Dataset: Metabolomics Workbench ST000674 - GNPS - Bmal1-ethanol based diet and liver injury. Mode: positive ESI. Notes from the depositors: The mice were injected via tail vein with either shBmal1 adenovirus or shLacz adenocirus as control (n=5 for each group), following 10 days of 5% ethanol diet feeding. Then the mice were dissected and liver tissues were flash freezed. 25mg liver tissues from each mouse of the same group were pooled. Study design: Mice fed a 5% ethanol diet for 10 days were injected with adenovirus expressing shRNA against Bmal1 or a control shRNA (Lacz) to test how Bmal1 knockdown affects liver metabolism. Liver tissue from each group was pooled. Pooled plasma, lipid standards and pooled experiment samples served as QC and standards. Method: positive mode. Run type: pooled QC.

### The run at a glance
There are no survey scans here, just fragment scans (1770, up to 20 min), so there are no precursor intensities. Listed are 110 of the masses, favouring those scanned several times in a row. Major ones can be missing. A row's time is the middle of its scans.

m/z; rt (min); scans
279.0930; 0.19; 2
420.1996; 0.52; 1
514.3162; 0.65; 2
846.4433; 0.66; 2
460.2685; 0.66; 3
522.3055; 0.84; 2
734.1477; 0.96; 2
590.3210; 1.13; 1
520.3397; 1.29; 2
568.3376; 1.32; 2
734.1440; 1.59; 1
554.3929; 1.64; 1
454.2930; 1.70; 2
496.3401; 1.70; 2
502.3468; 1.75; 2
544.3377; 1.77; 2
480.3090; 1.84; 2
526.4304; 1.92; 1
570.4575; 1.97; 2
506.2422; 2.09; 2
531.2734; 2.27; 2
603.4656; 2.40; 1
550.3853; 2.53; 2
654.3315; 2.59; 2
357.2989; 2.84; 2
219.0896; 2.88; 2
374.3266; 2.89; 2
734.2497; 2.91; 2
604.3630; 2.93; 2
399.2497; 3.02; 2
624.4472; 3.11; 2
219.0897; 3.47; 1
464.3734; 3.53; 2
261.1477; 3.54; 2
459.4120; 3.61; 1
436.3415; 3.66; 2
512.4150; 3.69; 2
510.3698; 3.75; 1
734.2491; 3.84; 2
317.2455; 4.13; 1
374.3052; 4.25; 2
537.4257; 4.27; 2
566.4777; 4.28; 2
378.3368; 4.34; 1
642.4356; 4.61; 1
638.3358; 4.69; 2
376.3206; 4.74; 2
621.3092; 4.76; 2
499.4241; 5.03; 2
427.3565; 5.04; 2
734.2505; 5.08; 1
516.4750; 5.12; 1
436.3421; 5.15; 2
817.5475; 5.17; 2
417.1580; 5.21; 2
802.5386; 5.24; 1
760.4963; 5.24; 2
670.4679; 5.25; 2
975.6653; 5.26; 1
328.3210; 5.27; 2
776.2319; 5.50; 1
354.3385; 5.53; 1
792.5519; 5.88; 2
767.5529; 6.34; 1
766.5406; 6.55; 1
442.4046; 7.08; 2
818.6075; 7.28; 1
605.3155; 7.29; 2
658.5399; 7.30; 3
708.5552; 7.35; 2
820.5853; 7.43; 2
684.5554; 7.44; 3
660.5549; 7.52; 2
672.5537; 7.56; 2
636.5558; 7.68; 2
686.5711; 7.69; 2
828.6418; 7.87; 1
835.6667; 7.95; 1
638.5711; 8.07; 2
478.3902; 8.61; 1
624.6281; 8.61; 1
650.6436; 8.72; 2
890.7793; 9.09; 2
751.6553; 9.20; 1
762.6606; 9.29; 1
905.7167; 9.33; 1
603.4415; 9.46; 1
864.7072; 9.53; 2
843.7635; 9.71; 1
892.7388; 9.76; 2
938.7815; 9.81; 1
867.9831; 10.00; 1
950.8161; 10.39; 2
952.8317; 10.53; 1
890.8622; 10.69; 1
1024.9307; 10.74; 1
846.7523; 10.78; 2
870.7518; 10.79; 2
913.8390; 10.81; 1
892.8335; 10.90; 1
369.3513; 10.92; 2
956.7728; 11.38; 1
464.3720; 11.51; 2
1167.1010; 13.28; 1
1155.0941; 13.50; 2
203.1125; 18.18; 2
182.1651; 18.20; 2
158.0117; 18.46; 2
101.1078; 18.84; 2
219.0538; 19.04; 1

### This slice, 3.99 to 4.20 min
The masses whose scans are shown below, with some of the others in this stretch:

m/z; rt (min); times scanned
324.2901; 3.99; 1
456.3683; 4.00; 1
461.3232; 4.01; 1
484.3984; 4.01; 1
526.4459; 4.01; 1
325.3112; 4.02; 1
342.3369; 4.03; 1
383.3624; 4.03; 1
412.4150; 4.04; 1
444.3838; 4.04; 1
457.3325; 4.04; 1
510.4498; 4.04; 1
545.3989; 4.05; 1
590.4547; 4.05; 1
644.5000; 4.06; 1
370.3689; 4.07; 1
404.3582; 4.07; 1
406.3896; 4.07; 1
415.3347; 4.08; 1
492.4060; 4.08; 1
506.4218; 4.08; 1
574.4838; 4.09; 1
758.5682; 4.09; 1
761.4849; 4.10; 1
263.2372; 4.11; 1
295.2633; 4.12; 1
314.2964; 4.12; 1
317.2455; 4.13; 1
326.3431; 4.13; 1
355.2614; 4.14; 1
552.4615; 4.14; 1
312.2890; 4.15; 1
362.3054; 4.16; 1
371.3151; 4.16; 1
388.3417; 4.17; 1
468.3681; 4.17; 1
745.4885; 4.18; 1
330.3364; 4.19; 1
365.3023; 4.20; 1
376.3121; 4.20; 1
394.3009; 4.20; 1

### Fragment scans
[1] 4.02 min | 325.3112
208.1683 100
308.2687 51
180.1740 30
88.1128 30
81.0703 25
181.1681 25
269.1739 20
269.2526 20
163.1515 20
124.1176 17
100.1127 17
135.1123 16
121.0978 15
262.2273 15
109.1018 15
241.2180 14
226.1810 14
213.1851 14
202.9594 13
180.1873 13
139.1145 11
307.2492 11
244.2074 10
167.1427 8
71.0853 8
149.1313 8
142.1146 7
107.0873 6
Ion formula probably C21H41O2+. A better scan would help confirm this.

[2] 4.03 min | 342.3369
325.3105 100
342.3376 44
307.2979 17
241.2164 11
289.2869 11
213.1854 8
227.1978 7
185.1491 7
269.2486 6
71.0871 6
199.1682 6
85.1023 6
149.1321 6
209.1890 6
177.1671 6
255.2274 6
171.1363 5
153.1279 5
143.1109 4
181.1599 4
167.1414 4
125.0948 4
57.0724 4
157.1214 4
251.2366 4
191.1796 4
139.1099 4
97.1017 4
Composition C21H44NO2+; not identified further. Estimated probability 0.99.
Peak formulas, by exact mass: 85.1023 C6H13+; 149.1321 C11H17+; 153.1279 C10H17O+; 157.1214 C9H17O2+; 181.1599 C12H21O+; 199.1682 C12H23O2+; 213.1854 C13H25O2+; 241.2164 C15H29O2+; 269.2486 C17H33O2+; 307.2979 C21H39O+; 325.3105 C21H41O2+; 342.3376 C21H44NO2+ (precursor)
Ranked candidates for C21H40O2 [M+NH4]+: 10-[(1R,2S)-2-octylcyclopropyl]decanoic acid, CCCCCCCCC1CC1CCCCCCCCCC(=O)O (0.10); something else (0.90)

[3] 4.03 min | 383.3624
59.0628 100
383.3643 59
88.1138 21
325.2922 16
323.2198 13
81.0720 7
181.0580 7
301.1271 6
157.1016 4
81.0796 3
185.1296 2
Ion formula probably C23H47N2O2+. Another ion of the same compound would help confirm this.

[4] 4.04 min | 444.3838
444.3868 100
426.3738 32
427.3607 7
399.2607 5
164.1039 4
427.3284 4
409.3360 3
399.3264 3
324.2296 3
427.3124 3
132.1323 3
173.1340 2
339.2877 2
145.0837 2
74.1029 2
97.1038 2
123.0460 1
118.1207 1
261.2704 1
Ion formula probably C29H50NO2+. Estimated probability 0.86.
Peak formulas, by exact mass: 399.3264 C27H43O2+; 426.3738 C29H48NO+; 444.3868 C29H50NO2+ (precursor)

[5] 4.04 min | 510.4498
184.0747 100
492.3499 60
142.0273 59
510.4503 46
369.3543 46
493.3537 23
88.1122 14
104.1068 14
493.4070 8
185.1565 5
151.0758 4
By mass alone: 104.1068 C5H14NO+, 88.1122 C5H14N+.

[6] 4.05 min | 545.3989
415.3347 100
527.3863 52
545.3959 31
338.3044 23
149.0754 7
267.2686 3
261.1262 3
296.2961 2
Likely formula C29H56N2O5S ([M+H]+, ion C29H57N2O5S+). Estimated probability 0.94. Likely class: Fatty Acyls.
Peak formulas, by exact mass: 149.0754 C5H13N2OS+; 338.3044 C21H40NO2+; 527.3863 C29H55N2O4S+; 545.3959 C29H57N2O5S+ (precursor)
Ranked candidates for C29H56N2O5S [M+H]+: CCCCCCCCCCCCCCCCCC(=O)SCCNC(=O)CCNC(=O)C(O)C(C)(C)CO (in silico) (0.17); something else (0.83)

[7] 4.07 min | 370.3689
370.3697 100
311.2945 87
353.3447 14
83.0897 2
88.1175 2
Ion formula probably C23H48NO2+. A better scan would help confirm this. Estimated probability 0.76.
Peak formulas, by exact mass: 311.2945 C20H39O2+; 370.3697 C23H48NO2+ (precursor)

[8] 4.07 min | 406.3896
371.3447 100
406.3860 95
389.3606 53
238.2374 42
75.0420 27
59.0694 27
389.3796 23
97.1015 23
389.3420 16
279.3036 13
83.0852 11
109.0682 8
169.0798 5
By mass alone: 97.1015 C7H13+, 83.0852 C6H11+.

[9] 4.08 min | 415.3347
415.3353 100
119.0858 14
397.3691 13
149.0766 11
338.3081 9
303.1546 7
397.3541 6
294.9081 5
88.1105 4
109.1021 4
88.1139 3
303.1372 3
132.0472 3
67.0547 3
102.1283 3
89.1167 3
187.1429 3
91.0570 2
By mass alone: 119.0858 C9H11+, 109.1021 C8H13+, 102.1283 C6H16N+, 67.0547 C5H7+.

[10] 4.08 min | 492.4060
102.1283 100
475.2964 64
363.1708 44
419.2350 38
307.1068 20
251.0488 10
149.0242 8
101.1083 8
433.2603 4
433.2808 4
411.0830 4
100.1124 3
By mass alone: 102.1283 C6H16N+, 101.1083 C5H13N2+.

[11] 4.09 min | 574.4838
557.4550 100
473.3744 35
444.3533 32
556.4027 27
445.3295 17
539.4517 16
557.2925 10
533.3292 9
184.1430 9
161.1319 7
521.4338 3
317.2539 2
Ion formula probably C36H64NO4+. Estimated probability 0.66.
Peak formulas, by exact mass: 161.1319 C12H17+; 445.3295 C28H45O4+; 557.4550 C36H61O4+

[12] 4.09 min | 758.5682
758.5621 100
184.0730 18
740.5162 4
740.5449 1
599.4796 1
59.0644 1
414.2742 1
phosphatidylcholine; PC 34:2; C42H80NO8P; [M+H]+.
Peak formulas, by exact mass: 184.0730 C5H15NO4P+; 599.4796 C35H68O5P+; 758.5621 C42H81NO8P+ (precursor)

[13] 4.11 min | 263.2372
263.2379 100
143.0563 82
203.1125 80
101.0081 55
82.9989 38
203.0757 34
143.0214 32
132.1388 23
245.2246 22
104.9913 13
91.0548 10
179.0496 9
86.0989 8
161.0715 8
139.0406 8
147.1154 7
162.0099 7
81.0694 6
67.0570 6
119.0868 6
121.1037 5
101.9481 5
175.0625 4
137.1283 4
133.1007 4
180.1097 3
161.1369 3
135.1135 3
By mass alone: 91.0548 C7H7+, 81.0694 C6H9+.

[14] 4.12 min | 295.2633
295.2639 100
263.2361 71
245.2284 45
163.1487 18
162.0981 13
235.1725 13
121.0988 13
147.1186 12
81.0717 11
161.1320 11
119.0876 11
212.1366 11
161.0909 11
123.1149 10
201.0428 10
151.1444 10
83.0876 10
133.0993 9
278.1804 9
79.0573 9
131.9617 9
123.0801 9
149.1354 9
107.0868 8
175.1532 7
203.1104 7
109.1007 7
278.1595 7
Composition C19H35O2+; not identified further.

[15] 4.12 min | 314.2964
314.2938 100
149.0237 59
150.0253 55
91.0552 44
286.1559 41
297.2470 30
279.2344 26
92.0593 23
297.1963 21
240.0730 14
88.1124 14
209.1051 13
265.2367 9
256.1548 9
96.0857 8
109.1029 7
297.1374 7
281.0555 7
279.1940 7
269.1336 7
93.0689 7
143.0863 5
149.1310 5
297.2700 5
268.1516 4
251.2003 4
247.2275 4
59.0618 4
Ion formula probably C19H38NO2+. What was isolated is the M+2 isotope of that ion.

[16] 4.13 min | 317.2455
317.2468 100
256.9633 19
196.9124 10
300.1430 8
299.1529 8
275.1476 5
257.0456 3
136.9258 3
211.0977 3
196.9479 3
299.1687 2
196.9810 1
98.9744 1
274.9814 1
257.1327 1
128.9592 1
Composition C19H34NaO2+; not identified further. Another ion of the same compound would help confirm this.

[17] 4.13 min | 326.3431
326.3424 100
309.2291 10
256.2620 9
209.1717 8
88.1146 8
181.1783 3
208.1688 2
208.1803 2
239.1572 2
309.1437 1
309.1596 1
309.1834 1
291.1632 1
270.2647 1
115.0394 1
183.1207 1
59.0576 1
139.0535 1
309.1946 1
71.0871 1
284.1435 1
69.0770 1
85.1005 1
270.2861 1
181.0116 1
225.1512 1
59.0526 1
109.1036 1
By mass alone: 115.0394 C5H7O3+, 85.1005 C6H13+.

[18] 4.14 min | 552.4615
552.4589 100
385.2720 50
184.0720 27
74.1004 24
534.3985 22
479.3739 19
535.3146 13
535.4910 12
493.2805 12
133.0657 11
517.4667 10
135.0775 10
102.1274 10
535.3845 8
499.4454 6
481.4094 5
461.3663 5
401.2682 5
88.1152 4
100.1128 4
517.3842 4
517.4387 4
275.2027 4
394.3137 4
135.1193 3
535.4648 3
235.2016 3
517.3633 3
By mass alone: 102.1274 C6H16N+, 100.1128 C6H14N+.

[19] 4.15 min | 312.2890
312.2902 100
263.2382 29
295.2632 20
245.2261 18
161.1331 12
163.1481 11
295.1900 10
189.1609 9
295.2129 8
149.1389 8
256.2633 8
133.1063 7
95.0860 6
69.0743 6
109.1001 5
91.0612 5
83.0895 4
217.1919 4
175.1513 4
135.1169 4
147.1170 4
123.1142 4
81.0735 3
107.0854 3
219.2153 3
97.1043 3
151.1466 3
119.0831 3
Composition C19H38NO2+; not identified further. Estimated probability 0.96.
Peak formulas, by exact mass: 95.0860 C7H11+; 107.0854 C8H11+; 135.1169 C10H15+; 147.1170 C11H15+; 161.1331 C12H17+; 163.1481 C12H19+; 245.2261 C18H29+; 256.2633 C16H34NO+; 263.2382 C18H31O+; 295.2632 C19H35O2+; 312.2902 C19H38NO2+ (precursor)

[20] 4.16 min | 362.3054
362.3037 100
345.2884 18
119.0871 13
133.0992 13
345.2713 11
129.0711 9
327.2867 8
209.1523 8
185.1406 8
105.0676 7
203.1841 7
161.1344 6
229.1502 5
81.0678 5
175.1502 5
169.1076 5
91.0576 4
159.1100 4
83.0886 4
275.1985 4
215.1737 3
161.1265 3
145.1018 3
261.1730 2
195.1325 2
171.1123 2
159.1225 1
Composition C23H40NO2+; not identified further.

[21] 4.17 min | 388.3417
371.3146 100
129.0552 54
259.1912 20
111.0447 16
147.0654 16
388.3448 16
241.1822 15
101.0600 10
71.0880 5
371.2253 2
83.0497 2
Composition C22H46NO4+; not identified further. Estimated probability 1.00. Likely class: Fatty Acyls.
Peak formulas, by exact mass: 101.0600 C5H9O2+; 111.0447 C6H7O2+; 129.0552 C6H9O3+; 147.0654 C6H11O4+; 259.1912 C14H27O4+; 371.3146 C22H43O4+; 388.3448 C22H46NO4+ (precursor)

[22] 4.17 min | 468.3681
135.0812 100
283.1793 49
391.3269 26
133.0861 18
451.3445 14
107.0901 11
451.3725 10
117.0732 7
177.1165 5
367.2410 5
Composition C27H50NO5+; not identified further. Estimated probability 0.94.
Peak formulas, by exact mass: 135.0812 C9H11O+; 283.1793 C15H25NO4+•; 451.3445 C27H47O5+

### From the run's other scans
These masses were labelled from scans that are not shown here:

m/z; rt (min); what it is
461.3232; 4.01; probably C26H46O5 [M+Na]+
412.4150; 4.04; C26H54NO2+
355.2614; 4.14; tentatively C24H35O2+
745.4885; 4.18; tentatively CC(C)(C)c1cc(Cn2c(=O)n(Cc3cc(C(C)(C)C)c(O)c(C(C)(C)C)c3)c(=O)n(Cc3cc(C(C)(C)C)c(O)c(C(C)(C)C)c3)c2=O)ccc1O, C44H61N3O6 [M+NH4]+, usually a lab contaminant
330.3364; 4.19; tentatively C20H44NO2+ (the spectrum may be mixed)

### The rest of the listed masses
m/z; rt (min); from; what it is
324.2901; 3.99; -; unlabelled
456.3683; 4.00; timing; probably [M+NH4]+ of the molecule that gives 461.3232 (C26H46O5)
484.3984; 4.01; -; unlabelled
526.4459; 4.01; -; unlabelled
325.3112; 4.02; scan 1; tentatively C21H41O2+
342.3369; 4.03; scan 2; C21H44NO2+
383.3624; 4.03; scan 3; tentatively C23H47N2O2+
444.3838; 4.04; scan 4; tentatively C29H50NO2+
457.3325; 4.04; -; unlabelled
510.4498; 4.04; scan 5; unlabelled
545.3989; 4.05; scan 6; probably C29H56N2O5S [M+H]+
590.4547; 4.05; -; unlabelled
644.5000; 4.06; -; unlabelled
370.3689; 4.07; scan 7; tentatively C23H48NO2+
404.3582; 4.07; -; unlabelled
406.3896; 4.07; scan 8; unlabelled
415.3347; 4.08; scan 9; unlabelled
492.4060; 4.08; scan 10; unlabelled
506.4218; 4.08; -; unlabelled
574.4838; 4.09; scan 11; tentatively C36H64NO4+
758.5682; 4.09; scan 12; PC 34:2, C42H80NO8P [M+H]+
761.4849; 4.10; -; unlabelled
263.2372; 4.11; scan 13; unlabelled
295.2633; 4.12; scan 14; probably C19H35O2+
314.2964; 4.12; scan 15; perhaps an isotope peak of C19H38NO2+
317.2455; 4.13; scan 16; probably C19H34NaO2+
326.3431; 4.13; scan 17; unlabelled
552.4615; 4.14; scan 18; unlabelled
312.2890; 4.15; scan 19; C19H38NO2+
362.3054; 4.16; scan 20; probably C23H40NO2+
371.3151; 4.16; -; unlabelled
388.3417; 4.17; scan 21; C22H46NO4+
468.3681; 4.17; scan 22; C27H50NO5+
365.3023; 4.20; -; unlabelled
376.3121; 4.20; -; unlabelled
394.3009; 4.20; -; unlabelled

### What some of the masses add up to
- At 4.01 min, 2 masses probably come from one molecule, C26H46O5: 461.3232 [M+Na]+ and 456.3683 [M+NH4]+.